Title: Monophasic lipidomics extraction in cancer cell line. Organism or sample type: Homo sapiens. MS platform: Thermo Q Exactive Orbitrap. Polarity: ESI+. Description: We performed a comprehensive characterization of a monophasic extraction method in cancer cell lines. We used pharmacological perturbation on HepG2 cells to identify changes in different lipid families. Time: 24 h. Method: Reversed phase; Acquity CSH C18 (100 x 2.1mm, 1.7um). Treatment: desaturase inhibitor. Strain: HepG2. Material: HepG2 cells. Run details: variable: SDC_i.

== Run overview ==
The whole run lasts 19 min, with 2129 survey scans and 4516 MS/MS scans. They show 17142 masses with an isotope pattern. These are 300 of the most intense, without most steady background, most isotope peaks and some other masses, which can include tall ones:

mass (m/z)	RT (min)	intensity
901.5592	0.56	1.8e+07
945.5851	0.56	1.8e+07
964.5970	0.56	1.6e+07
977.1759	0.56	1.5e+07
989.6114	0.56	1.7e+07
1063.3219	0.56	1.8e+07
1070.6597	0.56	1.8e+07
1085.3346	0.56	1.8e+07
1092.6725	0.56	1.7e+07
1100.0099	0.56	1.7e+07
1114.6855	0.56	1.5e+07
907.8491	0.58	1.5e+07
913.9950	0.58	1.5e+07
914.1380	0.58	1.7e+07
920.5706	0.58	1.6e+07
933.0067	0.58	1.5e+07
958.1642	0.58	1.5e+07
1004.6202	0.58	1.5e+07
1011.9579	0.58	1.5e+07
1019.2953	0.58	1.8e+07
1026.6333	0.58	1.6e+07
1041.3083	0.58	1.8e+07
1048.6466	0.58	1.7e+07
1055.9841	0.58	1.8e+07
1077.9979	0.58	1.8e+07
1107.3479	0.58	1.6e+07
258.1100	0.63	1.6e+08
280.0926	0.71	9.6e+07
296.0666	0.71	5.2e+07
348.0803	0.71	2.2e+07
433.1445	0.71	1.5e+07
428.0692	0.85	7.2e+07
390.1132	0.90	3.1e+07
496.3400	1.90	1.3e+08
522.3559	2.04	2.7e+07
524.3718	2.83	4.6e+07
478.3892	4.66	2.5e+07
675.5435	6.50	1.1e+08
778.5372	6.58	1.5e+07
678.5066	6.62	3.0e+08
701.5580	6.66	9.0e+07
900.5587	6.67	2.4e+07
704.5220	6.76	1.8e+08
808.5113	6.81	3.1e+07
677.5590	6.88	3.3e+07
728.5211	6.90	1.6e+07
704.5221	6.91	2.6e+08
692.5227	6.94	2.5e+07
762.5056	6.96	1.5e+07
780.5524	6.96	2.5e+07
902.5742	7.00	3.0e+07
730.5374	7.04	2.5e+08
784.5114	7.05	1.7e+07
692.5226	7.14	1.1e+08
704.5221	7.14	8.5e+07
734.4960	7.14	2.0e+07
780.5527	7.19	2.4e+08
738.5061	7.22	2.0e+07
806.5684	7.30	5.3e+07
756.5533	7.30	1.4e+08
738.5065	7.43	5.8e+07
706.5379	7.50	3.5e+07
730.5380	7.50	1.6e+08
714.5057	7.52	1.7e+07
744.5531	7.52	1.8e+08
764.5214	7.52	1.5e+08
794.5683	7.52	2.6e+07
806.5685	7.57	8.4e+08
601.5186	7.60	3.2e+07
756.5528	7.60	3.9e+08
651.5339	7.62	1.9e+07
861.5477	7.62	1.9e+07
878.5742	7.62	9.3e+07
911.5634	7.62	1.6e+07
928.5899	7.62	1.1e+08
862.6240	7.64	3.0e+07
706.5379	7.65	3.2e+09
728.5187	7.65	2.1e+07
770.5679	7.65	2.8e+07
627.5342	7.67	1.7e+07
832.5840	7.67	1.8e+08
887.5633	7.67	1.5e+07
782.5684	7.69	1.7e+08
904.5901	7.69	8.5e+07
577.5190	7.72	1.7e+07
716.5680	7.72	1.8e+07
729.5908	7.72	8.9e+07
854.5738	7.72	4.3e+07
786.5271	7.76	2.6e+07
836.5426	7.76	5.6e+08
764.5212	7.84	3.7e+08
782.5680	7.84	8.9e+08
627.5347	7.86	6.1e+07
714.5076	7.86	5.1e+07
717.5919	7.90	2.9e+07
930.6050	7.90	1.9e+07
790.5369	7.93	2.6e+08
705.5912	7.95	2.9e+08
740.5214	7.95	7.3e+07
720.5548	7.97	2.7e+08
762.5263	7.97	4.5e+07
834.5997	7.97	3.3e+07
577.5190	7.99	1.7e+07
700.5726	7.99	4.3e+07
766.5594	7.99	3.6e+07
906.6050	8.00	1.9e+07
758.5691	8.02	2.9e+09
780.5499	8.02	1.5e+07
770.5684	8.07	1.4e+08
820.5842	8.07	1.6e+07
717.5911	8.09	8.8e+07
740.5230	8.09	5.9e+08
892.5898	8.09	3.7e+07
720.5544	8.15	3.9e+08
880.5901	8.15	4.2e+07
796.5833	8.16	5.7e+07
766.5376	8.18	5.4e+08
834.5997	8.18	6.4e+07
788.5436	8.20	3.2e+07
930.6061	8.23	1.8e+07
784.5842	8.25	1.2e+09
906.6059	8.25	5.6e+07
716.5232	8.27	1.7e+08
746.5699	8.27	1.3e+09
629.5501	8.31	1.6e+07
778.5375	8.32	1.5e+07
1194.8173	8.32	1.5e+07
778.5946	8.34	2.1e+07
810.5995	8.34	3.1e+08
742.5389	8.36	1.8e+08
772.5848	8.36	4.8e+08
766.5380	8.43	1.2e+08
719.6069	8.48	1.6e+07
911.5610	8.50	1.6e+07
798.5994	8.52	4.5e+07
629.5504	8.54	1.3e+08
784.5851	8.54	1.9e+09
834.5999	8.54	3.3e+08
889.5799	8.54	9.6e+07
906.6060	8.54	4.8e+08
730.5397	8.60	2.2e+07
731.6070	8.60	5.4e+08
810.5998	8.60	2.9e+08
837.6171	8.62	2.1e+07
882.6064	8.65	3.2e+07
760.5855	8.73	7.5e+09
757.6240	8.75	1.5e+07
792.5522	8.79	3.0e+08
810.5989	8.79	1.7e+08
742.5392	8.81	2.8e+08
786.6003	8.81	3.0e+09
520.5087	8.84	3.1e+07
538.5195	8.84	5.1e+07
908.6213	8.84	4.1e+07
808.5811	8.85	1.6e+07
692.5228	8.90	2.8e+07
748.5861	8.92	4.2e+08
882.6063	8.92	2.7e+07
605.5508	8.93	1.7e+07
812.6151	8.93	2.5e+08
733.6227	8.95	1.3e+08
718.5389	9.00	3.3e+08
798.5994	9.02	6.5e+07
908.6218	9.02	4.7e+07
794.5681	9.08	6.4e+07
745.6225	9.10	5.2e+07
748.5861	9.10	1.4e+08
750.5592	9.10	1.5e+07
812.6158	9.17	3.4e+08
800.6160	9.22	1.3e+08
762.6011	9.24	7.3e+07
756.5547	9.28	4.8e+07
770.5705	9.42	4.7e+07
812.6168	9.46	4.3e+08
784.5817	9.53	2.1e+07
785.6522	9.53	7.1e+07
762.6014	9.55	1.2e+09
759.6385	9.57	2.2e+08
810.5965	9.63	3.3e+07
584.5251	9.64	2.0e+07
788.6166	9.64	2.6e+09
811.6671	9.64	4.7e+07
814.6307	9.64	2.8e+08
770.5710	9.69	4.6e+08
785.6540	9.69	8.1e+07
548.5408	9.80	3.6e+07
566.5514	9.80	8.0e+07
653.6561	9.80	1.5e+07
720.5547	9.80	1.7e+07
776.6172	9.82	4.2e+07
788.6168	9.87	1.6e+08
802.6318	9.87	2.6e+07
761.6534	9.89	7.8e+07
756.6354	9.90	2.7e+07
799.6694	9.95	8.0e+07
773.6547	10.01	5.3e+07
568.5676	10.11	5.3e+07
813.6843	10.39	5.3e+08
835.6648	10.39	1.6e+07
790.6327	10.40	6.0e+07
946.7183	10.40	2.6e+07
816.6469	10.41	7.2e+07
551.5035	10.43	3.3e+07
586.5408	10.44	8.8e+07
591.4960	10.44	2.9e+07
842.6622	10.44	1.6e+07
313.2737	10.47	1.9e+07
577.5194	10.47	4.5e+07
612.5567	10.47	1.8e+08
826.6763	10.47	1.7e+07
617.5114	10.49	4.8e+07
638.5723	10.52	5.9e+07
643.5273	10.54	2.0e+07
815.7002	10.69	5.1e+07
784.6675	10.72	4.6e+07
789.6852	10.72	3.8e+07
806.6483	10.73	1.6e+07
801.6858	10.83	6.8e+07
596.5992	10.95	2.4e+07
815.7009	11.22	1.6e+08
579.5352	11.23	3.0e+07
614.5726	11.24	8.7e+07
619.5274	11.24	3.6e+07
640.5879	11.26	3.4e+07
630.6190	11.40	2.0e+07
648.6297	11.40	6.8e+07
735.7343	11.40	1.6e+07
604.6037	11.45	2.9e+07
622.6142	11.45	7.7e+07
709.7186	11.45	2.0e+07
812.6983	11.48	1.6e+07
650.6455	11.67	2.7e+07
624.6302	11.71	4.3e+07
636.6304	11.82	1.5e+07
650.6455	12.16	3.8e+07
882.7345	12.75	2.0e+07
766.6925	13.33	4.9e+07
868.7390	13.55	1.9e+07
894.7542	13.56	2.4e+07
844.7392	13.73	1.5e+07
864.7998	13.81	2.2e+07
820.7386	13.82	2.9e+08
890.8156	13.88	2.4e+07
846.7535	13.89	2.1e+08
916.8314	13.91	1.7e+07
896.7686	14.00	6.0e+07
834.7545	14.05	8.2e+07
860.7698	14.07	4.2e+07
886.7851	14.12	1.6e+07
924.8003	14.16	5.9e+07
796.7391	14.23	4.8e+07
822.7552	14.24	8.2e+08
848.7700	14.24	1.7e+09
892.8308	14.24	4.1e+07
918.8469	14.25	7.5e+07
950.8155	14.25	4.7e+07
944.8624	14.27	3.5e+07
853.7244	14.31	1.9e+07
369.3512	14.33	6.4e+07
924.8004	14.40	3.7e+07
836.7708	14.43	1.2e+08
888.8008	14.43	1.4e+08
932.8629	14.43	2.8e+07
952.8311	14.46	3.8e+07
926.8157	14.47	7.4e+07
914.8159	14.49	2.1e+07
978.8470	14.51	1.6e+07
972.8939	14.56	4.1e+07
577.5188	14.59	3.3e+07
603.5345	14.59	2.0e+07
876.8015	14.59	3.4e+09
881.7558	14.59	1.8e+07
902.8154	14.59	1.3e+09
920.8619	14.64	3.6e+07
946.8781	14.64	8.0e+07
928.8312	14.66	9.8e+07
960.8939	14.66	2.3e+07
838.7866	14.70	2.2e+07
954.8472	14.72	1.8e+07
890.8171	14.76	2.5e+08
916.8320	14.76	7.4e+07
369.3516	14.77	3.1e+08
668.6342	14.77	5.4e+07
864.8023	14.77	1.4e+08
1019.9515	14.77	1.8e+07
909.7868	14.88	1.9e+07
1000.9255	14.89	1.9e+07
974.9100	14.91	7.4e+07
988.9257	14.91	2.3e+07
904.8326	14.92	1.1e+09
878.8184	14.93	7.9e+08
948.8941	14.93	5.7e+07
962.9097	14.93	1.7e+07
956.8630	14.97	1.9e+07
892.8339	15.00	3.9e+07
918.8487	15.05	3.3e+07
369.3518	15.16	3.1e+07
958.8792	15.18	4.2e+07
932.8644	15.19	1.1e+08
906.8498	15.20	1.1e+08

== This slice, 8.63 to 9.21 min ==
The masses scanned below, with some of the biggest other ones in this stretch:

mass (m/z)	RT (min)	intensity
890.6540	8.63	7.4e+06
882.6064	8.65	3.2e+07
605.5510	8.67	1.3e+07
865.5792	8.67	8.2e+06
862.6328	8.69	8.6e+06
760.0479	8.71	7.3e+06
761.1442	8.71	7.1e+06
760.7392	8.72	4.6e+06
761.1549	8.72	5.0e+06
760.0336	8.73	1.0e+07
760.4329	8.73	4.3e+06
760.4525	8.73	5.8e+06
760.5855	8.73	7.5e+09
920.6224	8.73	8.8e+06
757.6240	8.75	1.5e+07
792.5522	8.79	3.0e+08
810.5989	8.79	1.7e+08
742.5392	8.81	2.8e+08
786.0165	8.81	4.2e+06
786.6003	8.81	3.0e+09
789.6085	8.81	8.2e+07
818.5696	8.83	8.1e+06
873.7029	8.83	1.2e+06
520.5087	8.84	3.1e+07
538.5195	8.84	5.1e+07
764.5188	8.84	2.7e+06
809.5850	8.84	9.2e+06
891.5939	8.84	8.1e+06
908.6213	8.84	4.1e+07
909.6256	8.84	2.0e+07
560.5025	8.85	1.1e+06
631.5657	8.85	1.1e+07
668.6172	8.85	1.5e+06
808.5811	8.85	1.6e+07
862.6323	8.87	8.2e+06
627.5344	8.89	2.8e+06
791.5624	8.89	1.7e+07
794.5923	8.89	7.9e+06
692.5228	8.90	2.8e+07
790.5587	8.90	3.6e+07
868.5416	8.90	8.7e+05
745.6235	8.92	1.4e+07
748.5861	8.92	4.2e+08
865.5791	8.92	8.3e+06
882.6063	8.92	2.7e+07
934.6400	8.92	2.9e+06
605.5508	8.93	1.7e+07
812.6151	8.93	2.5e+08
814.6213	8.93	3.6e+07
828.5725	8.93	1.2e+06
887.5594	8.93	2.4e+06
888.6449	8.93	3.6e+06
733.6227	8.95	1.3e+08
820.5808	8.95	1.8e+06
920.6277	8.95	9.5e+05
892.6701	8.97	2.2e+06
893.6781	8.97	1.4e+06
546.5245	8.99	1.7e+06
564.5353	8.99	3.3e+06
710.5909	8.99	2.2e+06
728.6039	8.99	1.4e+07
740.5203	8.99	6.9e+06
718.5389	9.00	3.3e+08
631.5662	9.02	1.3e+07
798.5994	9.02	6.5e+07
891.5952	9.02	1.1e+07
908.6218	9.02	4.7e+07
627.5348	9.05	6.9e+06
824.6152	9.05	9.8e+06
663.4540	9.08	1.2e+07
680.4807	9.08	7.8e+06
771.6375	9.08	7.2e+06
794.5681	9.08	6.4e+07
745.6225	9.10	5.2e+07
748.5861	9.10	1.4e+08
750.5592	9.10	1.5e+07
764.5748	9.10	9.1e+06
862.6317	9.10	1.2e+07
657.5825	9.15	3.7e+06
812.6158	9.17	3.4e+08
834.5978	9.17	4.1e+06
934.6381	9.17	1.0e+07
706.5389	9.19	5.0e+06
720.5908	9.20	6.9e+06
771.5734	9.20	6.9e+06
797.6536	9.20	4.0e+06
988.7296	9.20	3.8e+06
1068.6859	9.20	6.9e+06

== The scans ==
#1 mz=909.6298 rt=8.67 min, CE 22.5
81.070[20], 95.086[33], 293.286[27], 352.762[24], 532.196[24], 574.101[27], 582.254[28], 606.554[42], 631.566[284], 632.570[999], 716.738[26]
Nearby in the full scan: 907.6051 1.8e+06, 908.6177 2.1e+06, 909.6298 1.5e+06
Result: Ion formula C47H91NO13P+; adduct and structure open. What was isolated is the M+1 isotope of that ion.

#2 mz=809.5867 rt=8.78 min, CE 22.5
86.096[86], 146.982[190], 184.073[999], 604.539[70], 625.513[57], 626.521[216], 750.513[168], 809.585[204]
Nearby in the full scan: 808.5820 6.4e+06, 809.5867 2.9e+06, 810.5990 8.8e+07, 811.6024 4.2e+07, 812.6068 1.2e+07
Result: Tentative composition C44H84NNaO8P+. (p = 0.75) Class: Glycerophospholipids. What was isolated is the M+1 isotope of that ion.

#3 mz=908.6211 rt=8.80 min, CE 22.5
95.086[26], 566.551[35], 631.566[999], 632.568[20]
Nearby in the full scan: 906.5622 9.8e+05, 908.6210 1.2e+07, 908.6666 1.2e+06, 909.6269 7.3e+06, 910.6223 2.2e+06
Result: [M+NH4]+ of PI 38:2, C47H87O13P (rule-based lipid annotation).
Annotated peaks: 631.566 C41H75O4+

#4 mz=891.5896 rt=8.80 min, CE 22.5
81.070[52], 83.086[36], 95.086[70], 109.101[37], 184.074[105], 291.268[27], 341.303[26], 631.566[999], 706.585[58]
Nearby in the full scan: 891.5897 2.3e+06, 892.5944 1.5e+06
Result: Elutes with scan 3, and together they fit one molecule, C47H87O13P, as [M+NH4]+ there and [M+H]+ here. Tentatively the lipid PI 38:2 (C47H87O13P, [M+H]+). (p = 0.62).
Annotated peaks: 81.070 C6H9+; 95.086 C7H11+; 631.566 C41H75O4+

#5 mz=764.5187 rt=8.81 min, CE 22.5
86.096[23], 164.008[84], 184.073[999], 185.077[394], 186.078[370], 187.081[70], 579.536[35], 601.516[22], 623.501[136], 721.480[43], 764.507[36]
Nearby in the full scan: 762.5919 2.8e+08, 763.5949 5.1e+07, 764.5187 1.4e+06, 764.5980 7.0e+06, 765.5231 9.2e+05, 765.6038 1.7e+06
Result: Tentative composition C41H76NNaO8P+. (p = 0.58) The spectrum may be mixed.
Annotated peaks: 164.008 C2H8NNaO4P+; 721.480 C39H71NaO8P+ loss of C2H5N

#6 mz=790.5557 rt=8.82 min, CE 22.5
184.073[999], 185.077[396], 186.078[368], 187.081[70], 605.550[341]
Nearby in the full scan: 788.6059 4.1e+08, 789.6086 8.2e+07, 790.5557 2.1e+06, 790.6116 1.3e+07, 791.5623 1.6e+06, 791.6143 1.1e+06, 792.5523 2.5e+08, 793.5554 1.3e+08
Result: Ion C42H81NO10P+, likely [M+H]+ of C42H80NO10P; structure open. (p = 0.89) The spectrum may be mixed.
Annotated peaks: 184.073 C5H15NO4P+; 605.550 C39H73O4+

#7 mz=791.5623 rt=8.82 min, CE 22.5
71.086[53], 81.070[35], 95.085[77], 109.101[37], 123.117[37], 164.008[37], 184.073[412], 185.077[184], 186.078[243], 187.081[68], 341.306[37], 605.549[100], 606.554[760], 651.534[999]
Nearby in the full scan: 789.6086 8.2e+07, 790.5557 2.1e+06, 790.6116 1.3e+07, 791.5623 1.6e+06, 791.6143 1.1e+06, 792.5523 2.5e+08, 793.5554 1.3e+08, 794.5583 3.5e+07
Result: Probably PC 34:2;O2, C42H80NO10P, as [M+H]+. What was isolated is the M+1 isotope of that ion. (p = 0.86)

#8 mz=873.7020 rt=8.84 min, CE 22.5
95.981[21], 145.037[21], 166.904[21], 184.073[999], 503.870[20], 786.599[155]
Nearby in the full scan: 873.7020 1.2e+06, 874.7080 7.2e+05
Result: Tentative composition C49H98N2O8P+.
Annotated peaks: 184.073 C5H15NO4P+; 786.599 C44H85NO8P+ loss of C5H13N

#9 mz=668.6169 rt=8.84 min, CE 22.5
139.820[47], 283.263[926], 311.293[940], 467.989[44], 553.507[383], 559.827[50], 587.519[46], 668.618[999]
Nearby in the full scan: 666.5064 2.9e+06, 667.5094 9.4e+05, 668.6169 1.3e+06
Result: Tentative composition C41H82NO5+. (p = 0.73).
Annotated peaks: 283.263 C18H35O2+; 311.293 C20H39O2+; 668.618 C41H82NO5+ (precursor)

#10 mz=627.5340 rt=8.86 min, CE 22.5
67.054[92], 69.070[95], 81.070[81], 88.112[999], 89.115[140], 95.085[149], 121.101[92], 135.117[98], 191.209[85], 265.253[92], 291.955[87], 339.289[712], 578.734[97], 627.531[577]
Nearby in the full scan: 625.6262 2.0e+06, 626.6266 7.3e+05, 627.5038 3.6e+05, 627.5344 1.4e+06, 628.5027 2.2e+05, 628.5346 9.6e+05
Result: Ion formula C39H72NaO4+; adduct and structure open. Another ion of the same compound would help confirm this.

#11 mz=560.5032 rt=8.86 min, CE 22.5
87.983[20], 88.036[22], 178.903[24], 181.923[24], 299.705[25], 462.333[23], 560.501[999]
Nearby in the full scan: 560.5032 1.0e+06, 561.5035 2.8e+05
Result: Ion formula C34H67NNaO3+; adduct and structure open. Another ion of the same compound would help confirm this.

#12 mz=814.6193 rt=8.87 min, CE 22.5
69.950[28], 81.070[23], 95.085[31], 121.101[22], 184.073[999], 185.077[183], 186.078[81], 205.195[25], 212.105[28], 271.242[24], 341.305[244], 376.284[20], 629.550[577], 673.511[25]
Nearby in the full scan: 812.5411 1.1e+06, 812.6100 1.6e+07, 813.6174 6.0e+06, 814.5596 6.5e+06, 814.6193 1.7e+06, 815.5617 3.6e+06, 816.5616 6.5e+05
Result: Tentatively the lipid PC 38:3 (C46H86NO8P, [M+H]+). What was isolated is the M+2 isotope of that ion. (p = 0.69) The spectrum may be mixed.

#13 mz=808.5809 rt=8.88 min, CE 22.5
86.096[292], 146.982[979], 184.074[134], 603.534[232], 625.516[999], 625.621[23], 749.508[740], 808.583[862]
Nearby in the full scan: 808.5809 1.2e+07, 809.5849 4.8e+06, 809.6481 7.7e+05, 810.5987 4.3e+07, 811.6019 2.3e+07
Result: Tentative composition C44H84NNaO8P+. (p = 0.77).
Annotated peaks: 86.096 C5H12N+; 146.982 C2H5NaO4P+; 749.508 C41H75NaO8P+ loss of C3H9N; 808.583 C44H84NNaO8P+ (precursor)

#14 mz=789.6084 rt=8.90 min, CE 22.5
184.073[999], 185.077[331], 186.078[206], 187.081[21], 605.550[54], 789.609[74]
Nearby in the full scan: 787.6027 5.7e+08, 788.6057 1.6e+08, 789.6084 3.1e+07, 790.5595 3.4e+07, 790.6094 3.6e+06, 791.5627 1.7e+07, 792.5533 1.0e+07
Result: Tentative composition C43H86N2O8P+. Another ion of the same compound would help confirm this. (p = 0.73).
Annotated peaks: 184.073 C5H15NO4P+; 789.609 C43H86N2O8P+ (precursor)

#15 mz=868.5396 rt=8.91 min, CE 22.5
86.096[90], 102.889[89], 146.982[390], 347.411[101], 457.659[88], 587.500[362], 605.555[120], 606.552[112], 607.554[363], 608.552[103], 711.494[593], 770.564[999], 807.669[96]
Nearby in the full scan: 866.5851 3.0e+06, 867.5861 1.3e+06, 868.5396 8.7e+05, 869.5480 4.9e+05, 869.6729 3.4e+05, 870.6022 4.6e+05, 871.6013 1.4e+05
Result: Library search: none. No confident formula. Neutral losses: H3PO4 to 770.564. By mass alone: 86.096 C5H12N+.

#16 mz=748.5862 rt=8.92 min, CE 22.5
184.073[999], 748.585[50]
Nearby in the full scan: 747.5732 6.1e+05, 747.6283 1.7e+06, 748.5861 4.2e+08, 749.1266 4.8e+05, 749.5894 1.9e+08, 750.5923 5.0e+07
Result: Ion C41H83NO8P+, likely [M+H]+ of C41H82NO8P; structure open. (p = 0.98). Class: Glycerophospholipids.
Annotated peaks: 184.073 C5H15NO4P+; 748.585 C41H83NO8P+ (precursor)

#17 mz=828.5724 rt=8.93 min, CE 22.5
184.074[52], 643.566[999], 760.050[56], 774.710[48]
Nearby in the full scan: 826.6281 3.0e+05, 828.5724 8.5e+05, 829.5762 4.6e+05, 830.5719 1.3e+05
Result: Tentative composition C45H83NO10P+. (p = 0.82). Class: Glycerophospholipids.
Annotated peaks: 184.074 C5H15NO4P+; 643.566 C42H75O4+

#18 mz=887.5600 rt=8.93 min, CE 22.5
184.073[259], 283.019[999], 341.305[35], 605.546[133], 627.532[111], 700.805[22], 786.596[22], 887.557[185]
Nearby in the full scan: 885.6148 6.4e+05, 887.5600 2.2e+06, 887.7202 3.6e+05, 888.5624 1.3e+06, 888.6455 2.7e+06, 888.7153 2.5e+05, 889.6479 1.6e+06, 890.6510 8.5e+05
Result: Ion C45H85NaO13P+, likely [M+Na]+ of C45H85O13P; structure open. (p = 0.99). Class: Glycerophospholipids.
Annotated peaks: 283.019 C6H13NaO9P+; 605.546 C37H74NaO4+; 887.557 C45H85NaO13P+ (precursor)

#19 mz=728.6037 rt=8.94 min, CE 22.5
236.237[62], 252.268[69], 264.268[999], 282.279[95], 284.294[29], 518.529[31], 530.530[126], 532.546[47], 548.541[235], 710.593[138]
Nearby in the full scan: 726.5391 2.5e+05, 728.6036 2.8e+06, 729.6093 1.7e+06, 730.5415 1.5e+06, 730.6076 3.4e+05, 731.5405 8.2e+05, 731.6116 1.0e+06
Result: hexosylceramide; HexCer 18:1;O2/18:0; C42H81NO8; [M+H]+. Double-bond positions are not determined.
Annotated peaks: 236.237 C16H30N+; 252.268 C17H34N+; 264.268 C18H34N+; 282.279 C18H36NO+; 530.530 C36H68NO+; 532.546 C36H70NO+; 548.541 C36H70NO2+; 710.593 C42H80NO7+ loss of H2O

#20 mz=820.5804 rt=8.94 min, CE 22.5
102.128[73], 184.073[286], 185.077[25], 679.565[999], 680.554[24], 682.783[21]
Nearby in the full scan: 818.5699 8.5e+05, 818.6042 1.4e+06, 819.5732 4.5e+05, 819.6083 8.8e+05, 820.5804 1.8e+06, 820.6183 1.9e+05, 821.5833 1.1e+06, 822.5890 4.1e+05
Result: Ion formula C47H83NO8P+; adduct and structure open. (p = 0.98). Class: Glycerophospholipids.
Annotated peaks: 102.128 C6H16N+; 184.073 C5H15NO4P+; 679.565 C45H75O4+

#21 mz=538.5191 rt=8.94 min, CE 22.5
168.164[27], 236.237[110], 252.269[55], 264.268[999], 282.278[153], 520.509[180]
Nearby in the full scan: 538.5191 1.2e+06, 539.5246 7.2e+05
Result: The fragments point to ceramide: Cer 18:1;O2/16:0, C34H67NO3, [M+H]+.
Annotated peaks: 236.237 C16H30N+; 252.269 C17H34N+; 264.268 C18H34N+; 282.278 C18H36NO+; 520.509 C34H66NO2+ loss of H2O

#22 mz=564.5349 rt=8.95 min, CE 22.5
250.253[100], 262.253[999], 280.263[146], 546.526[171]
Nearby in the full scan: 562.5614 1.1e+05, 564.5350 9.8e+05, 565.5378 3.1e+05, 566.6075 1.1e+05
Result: Tentatively the lipid Cer 36:2;O2 (C36H69NO3, [M+H]+). (p = 0.65).
Annotated peaks: 250.253 C17H32N+; 262.253 C18H32N+; 280.263 C18H34NO+; 546.526 C36H68NO2+ loss of H2O

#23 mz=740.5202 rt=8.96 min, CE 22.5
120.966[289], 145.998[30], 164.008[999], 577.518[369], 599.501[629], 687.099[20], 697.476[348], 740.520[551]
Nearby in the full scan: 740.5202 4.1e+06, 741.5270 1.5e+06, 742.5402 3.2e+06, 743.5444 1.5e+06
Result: Ion C39H76NNaO8P+, likely [M+Na]+ of C39H76NO8P; structure open. (p = 0.92). Class: Glycerophospholipids.
Annotated peaks: 164.008 C2H8NNaO4P+; 599.501 C37H68NaO4+; 697.476 C37H71NaO8P+ loss of C2H5N; 740.520 C39H76NNaO8P+ (precursor)

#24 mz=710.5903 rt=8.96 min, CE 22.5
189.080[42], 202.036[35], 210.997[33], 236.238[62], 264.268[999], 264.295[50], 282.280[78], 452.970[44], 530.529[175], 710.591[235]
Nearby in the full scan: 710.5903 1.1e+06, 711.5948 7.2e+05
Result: Comes out with scan 19, and together they fit one molecule, C42H81NO8, as [M+H]+ there and [M+H-H2O]+ here. The ion is then C42H80NO7+.
Annotated peaks: 236.238 C16H30N+; 264.268 C18H34N+; 282.280 C18H36NO+; 530.529 C36H68NO+; 710.591 C42H80NO7+ (precursor)

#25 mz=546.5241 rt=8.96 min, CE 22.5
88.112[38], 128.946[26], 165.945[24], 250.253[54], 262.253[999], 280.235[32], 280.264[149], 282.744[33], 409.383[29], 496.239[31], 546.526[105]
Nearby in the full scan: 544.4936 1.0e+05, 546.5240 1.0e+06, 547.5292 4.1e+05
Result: Appears at about the same time as scan 22, and the two masses fit one molecule, C36H69NO3, as [M+H]+ there and [M+H-H2O]+ here. Tentatively the lipid Cer 36:2;O2 (C36H69NO3, [M+H-H2O]+). (p = 0.62).
Annotated peaks: 250.253 C17H32N+; 262.253 C18H32N+; 280.264 C18H34NO+; 546.526 C36H68NO2+ (precursor)

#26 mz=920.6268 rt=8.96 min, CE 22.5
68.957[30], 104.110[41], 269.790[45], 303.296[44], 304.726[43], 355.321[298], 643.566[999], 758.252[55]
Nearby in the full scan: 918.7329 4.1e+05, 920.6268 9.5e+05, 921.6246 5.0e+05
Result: PI 39:3, C48H87O13P, [M+NH4]+; phosphatidylinositol by its class-specific fragments.
Annotated peaks: 355.321 C22H43O3+; 643.566 C42H75O4+

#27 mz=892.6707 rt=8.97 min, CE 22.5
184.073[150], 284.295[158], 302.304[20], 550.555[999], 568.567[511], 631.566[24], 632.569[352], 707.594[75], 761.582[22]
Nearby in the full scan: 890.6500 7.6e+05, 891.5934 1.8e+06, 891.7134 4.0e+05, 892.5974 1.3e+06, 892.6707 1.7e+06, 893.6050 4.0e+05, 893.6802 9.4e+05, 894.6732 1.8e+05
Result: Tentatively the lipid Hex2Cer 36:0;O2 (C48H93NO13, [M+H]+). (p = 0.56).
Annotated peaks: 284.295 C18H38NO+; 550.555 C36H72NO2+; 568.567 C36H74NO3+

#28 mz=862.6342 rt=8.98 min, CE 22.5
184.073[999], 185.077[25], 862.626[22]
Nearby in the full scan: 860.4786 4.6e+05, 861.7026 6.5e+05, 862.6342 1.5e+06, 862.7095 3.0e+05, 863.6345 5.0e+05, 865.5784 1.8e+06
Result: [M+H]+ of PC 42:6, C50H88NO8P (rule-based lipid annotation).
Annotated peaks: 184.073 C5H15NO4P+; 862.626 C50H89NO8P+ (precursor)

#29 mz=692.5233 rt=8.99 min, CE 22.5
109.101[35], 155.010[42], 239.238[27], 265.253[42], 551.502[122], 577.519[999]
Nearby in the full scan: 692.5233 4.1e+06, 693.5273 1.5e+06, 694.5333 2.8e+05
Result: Ion formula C37H75NO8P+; adduct and structure open. (p = 0.98). Class: Glycerophospholipids.
Annotated peaks: 155.010 C3H8O5P+; 265.253 C18H33O+; 551.502 C35H67O4+

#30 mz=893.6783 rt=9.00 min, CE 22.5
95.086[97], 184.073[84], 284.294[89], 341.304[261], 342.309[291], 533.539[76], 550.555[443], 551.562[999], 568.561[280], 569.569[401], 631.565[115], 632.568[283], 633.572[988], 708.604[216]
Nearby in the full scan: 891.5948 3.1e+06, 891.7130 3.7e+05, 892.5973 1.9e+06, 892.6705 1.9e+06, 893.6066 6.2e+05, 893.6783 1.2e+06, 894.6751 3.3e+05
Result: Tentatively the lipid Hex2Cer 36:0;O2 (C48H93NO13, [M+H]+). What was isolated is the M+1 isotope of that ion. (p = 0.52)

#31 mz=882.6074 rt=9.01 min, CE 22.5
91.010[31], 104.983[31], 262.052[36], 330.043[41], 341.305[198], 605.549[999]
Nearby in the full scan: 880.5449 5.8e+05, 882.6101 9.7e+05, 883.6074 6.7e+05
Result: Fragments are those of a phosphatidylinositol. Mass fits PI 36:1, C45H85O13P, as [M+NH4]+.
Annotated peaks: 330.043 C5H17NO13P+; 341.305 C21H41O3+; 605.549 C39H73O4+

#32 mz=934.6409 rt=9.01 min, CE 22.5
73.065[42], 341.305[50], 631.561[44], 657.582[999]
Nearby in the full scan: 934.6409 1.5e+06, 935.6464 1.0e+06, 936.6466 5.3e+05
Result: [M+NH4]+ of PI 40:3, C49H89O13P (rule-based lipid annotation).
Annotated peaks: 73.065 C4H9O+; 341.305 C21H41O3+; 657.582 C43H77O4+

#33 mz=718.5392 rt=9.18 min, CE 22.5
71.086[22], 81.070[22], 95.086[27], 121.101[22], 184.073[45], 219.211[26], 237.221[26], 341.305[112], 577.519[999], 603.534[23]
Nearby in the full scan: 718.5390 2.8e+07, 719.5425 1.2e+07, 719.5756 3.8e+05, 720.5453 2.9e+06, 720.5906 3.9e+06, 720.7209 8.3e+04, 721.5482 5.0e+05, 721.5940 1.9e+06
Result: This mass peaks at the same time as that of scan 23, and the two masses fit one molecule, C39H76NO8P, as [M+Na]+ there and [M+H]+ here. Lipid: PE 34:1 (C39H76NO8P, [M+H]+). Sum composition; the individual chains are not resolved.
Annotated peaks: 341.305 C21H41O3+; 577.519 C37H69O4+

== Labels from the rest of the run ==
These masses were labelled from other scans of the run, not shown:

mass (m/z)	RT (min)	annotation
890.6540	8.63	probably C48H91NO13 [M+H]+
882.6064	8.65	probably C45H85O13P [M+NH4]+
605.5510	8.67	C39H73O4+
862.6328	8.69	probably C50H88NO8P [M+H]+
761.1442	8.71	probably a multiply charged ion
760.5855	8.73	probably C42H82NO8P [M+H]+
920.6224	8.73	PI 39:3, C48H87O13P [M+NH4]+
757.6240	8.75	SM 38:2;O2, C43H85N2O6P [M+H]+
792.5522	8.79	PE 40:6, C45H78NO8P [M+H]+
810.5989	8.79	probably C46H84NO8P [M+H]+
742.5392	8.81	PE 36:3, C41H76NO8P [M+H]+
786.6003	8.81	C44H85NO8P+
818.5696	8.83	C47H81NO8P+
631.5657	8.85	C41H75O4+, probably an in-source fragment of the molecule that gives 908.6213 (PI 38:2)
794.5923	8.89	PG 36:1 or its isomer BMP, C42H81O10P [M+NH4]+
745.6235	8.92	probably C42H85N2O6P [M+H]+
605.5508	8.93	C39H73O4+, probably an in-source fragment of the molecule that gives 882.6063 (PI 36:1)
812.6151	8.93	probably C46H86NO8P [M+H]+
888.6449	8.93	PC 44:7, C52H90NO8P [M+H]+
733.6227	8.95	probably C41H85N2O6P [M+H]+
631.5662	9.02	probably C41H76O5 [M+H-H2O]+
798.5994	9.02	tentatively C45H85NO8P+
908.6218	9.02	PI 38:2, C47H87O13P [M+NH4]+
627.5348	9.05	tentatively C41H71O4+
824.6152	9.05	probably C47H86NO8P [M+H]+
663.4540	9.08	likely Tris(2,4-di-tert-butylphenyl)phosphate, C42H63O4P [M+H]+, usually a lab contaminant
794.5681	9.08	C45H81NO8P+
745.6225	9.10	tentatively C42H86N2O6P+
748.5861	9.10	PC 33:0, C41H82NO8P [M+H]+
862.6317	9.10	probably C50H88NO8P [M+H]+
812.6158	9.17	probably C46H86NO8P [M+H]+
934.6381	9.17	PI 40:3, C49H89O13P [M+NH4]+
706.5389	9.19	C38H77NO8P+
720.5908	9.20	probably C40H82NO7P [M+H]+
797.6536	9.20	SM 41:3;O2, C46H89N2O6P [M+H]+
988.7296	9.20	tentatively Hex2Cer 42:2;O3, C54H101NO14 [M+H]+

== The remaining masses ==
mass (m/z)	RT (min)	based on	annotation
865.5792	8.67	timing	probably [M+H]+ of the molecule that gives 882.6064 (C45H85O13P)
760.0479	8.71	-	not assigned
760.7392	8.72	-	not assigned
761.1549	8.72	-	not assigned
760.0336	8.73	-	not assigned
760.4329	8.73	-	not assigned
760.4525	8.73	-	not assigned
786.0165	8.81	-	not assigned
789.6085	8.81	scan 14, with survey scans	probably an isotope peak of 786.6003, and not the ion that its scan alone suggests
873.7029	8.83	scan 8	tentatively C49H98N2O8P+
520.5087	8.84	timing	probably [M+H-H2O]+ of the molecule that gives 538.5195 (Cer 18:1;O2/16:0)
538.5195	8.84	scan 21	Cer 18:1;O2/16:0, C34H67NO3 [M+H]+
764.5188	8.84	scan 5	tentatively C41H76NNaO8P+ (the spectrum may be mixed)
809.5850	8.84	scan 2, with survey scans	probably an isotope peak of 808.5811
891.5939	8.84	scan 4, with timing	probably [M+H]+ of the molecule that gives 908.6213 (PI 38:2)
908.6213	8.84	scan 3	PI 38:2, C47H87O13P [M+NH4]+
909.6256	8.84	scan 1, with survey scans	probably an isotope peak of 908.6213
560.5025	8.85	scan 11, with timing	probably [M+Na]+ of the molecule that gives 538.5195 (Cer 18:1;O2/16:0)
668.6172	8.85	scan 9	tentatively C41H82NO5+
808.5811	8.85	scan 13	tentatively C44H84NNaO8P+
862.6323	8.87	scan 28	PC 42:6, C50H88NO8P [M+H]+
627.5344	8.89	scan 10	probably C39H72NaO4+
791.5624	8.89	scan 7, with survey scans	probably an isotope peak of 790.5587
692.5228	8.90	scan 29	C37H75NO8P+
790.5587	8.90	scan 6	probably C42H80NO10P [M+H]+ (the spectrum may be mixed)
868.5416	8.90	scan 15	not assigned
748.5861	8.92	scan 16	probably C41H82NO8P [M+H]+
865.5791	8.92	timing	probably [M+H]+ of the molecule that gives 882.6063 (PI 36:1)
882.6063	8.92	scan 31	PI 36:1, C45H85O13P [M+NH4]+
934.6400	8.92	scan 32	PI 40:3, C49H89O13P [M+NH4]+
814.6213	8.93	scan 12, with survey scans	probably an isotope peak of 812.6151
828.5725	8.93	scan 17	tentatively C45H83NO10P+
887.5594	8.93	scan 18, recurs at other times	probably C45H85O13P [M+Na]+ (perhaps background, or a peak's tail)
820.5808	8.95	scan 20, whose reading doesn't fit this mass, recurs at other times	not assigned (perhaps background, or a peak's tail)
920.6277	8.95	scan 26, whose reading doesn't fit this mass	not assigned
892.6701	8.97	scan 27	tentatively Hex2Cer 36:0;O2, C48H93NO13 [M+H]+
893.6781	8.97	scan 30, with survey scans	probably an isotope peak of 892.6701
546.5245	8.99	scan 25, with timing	probably [M+H-H2O]+ of the molecule that gives 564.5353 (tentatively Cer 36:2;O2)
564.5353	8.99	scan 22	tentatively Cer 36:2;O2, C36H69NO3 [M+H]+
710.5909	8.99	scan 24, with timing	probably [M+H-H2O]+ of the molecule that gives 728.6039 (HexCer 18:1;O2/18:0)
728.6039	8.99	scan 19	HexCer 18:1;O2/18:0, C42H81NO8 [M+H]+
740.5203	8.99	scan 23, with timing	probably [M+Na]+ of the molecule that gives 718.5389 (PE 34:1)
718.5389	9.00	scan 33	PE 34:1, C39H76NO8P [M+H]+
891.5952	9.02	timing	probably [M+H]+ of the molecule that gives 908.6218 (PI 38:2)
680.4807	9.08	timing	probably [M+NH4]+ of the molecule that gives 663.4540 (likely Tris(2,4-di-tert-butylphenyl)phosphate), usually a lab contaminant
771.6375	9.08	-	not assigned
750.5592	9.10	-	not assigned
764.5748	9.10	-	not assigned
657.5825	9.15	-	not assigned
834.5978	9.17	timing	probably [M+Na]+ of the molecule that gives 812.6158 (C46H86NO8P)
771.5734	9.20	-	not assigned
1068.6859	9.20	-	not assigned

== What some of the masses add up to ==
- At 8.65 min, 2 masses probably come from one molecule, C45H85O13P: 882.6064 [M+NH4]+ and 865.5792 [M+H]+.
- At 8.84 min, 3 masses probably come from one molecule, Cer 18:1;O2/16:0 (C34H67NO3): 538.5195 [M+H]+, 560.5025 [M+Na]+ and 520.5087 [M+H-H2O]+.
- At 8.84 min, 3 masses probably come from one molecule, PI 38:2 (C47H87O13P): 908.6213 [M+NH4]+, 891.5939 [M+H]+ and 631.5657 fragment.
- At 8.92 min, 3 masses probably come from one molecule, PI 36:1 (C45H85O13P): 882.6063 [M+NH4]+, 865.5791 [M+H]+ and 605.5508 fragment.
- At 8.99 min, 2 masses probably come from one molecule, HexCer 18:1;O2/18:0 (C42H81NO8): 728.6039 [M+H]+ and 710.5909 [M+H-H2O]+.
- At 8.99 min, 2 masses probably come from one molecule, tentatively Cer 36:2;O2 (C36H69NO3): 564.5353 [M+H]+ and 546.5245 [M+H-H2O]+.
- At 9.00 min, 2 masses probably come from one molecule, PE 34:1 (C39H76NO8P): 718.5389 [M+H]+ and 740.5203 [M+Na]+.
- At 9.02 min, 2 masses probably come from one molecule, PI 38:2 (C47H87O13P): 908.6218 [M+NH4]+ and 891.5952 [M+H]+.
- At 9.08 min, 2 masses probably come from one molecule, likely Tris(2,4-di-tert-butylphenyl)phosphate (C42H63O4P), usually a lab contaminant: 663.4540 [M+H]+ and 680.4807 [M+NH4]+.
- At 9.17 min, 2 masses probably come from one molecule, C46H86NO8P: 812.6158 [M+H]+ and 834.5978 [M+Na]+.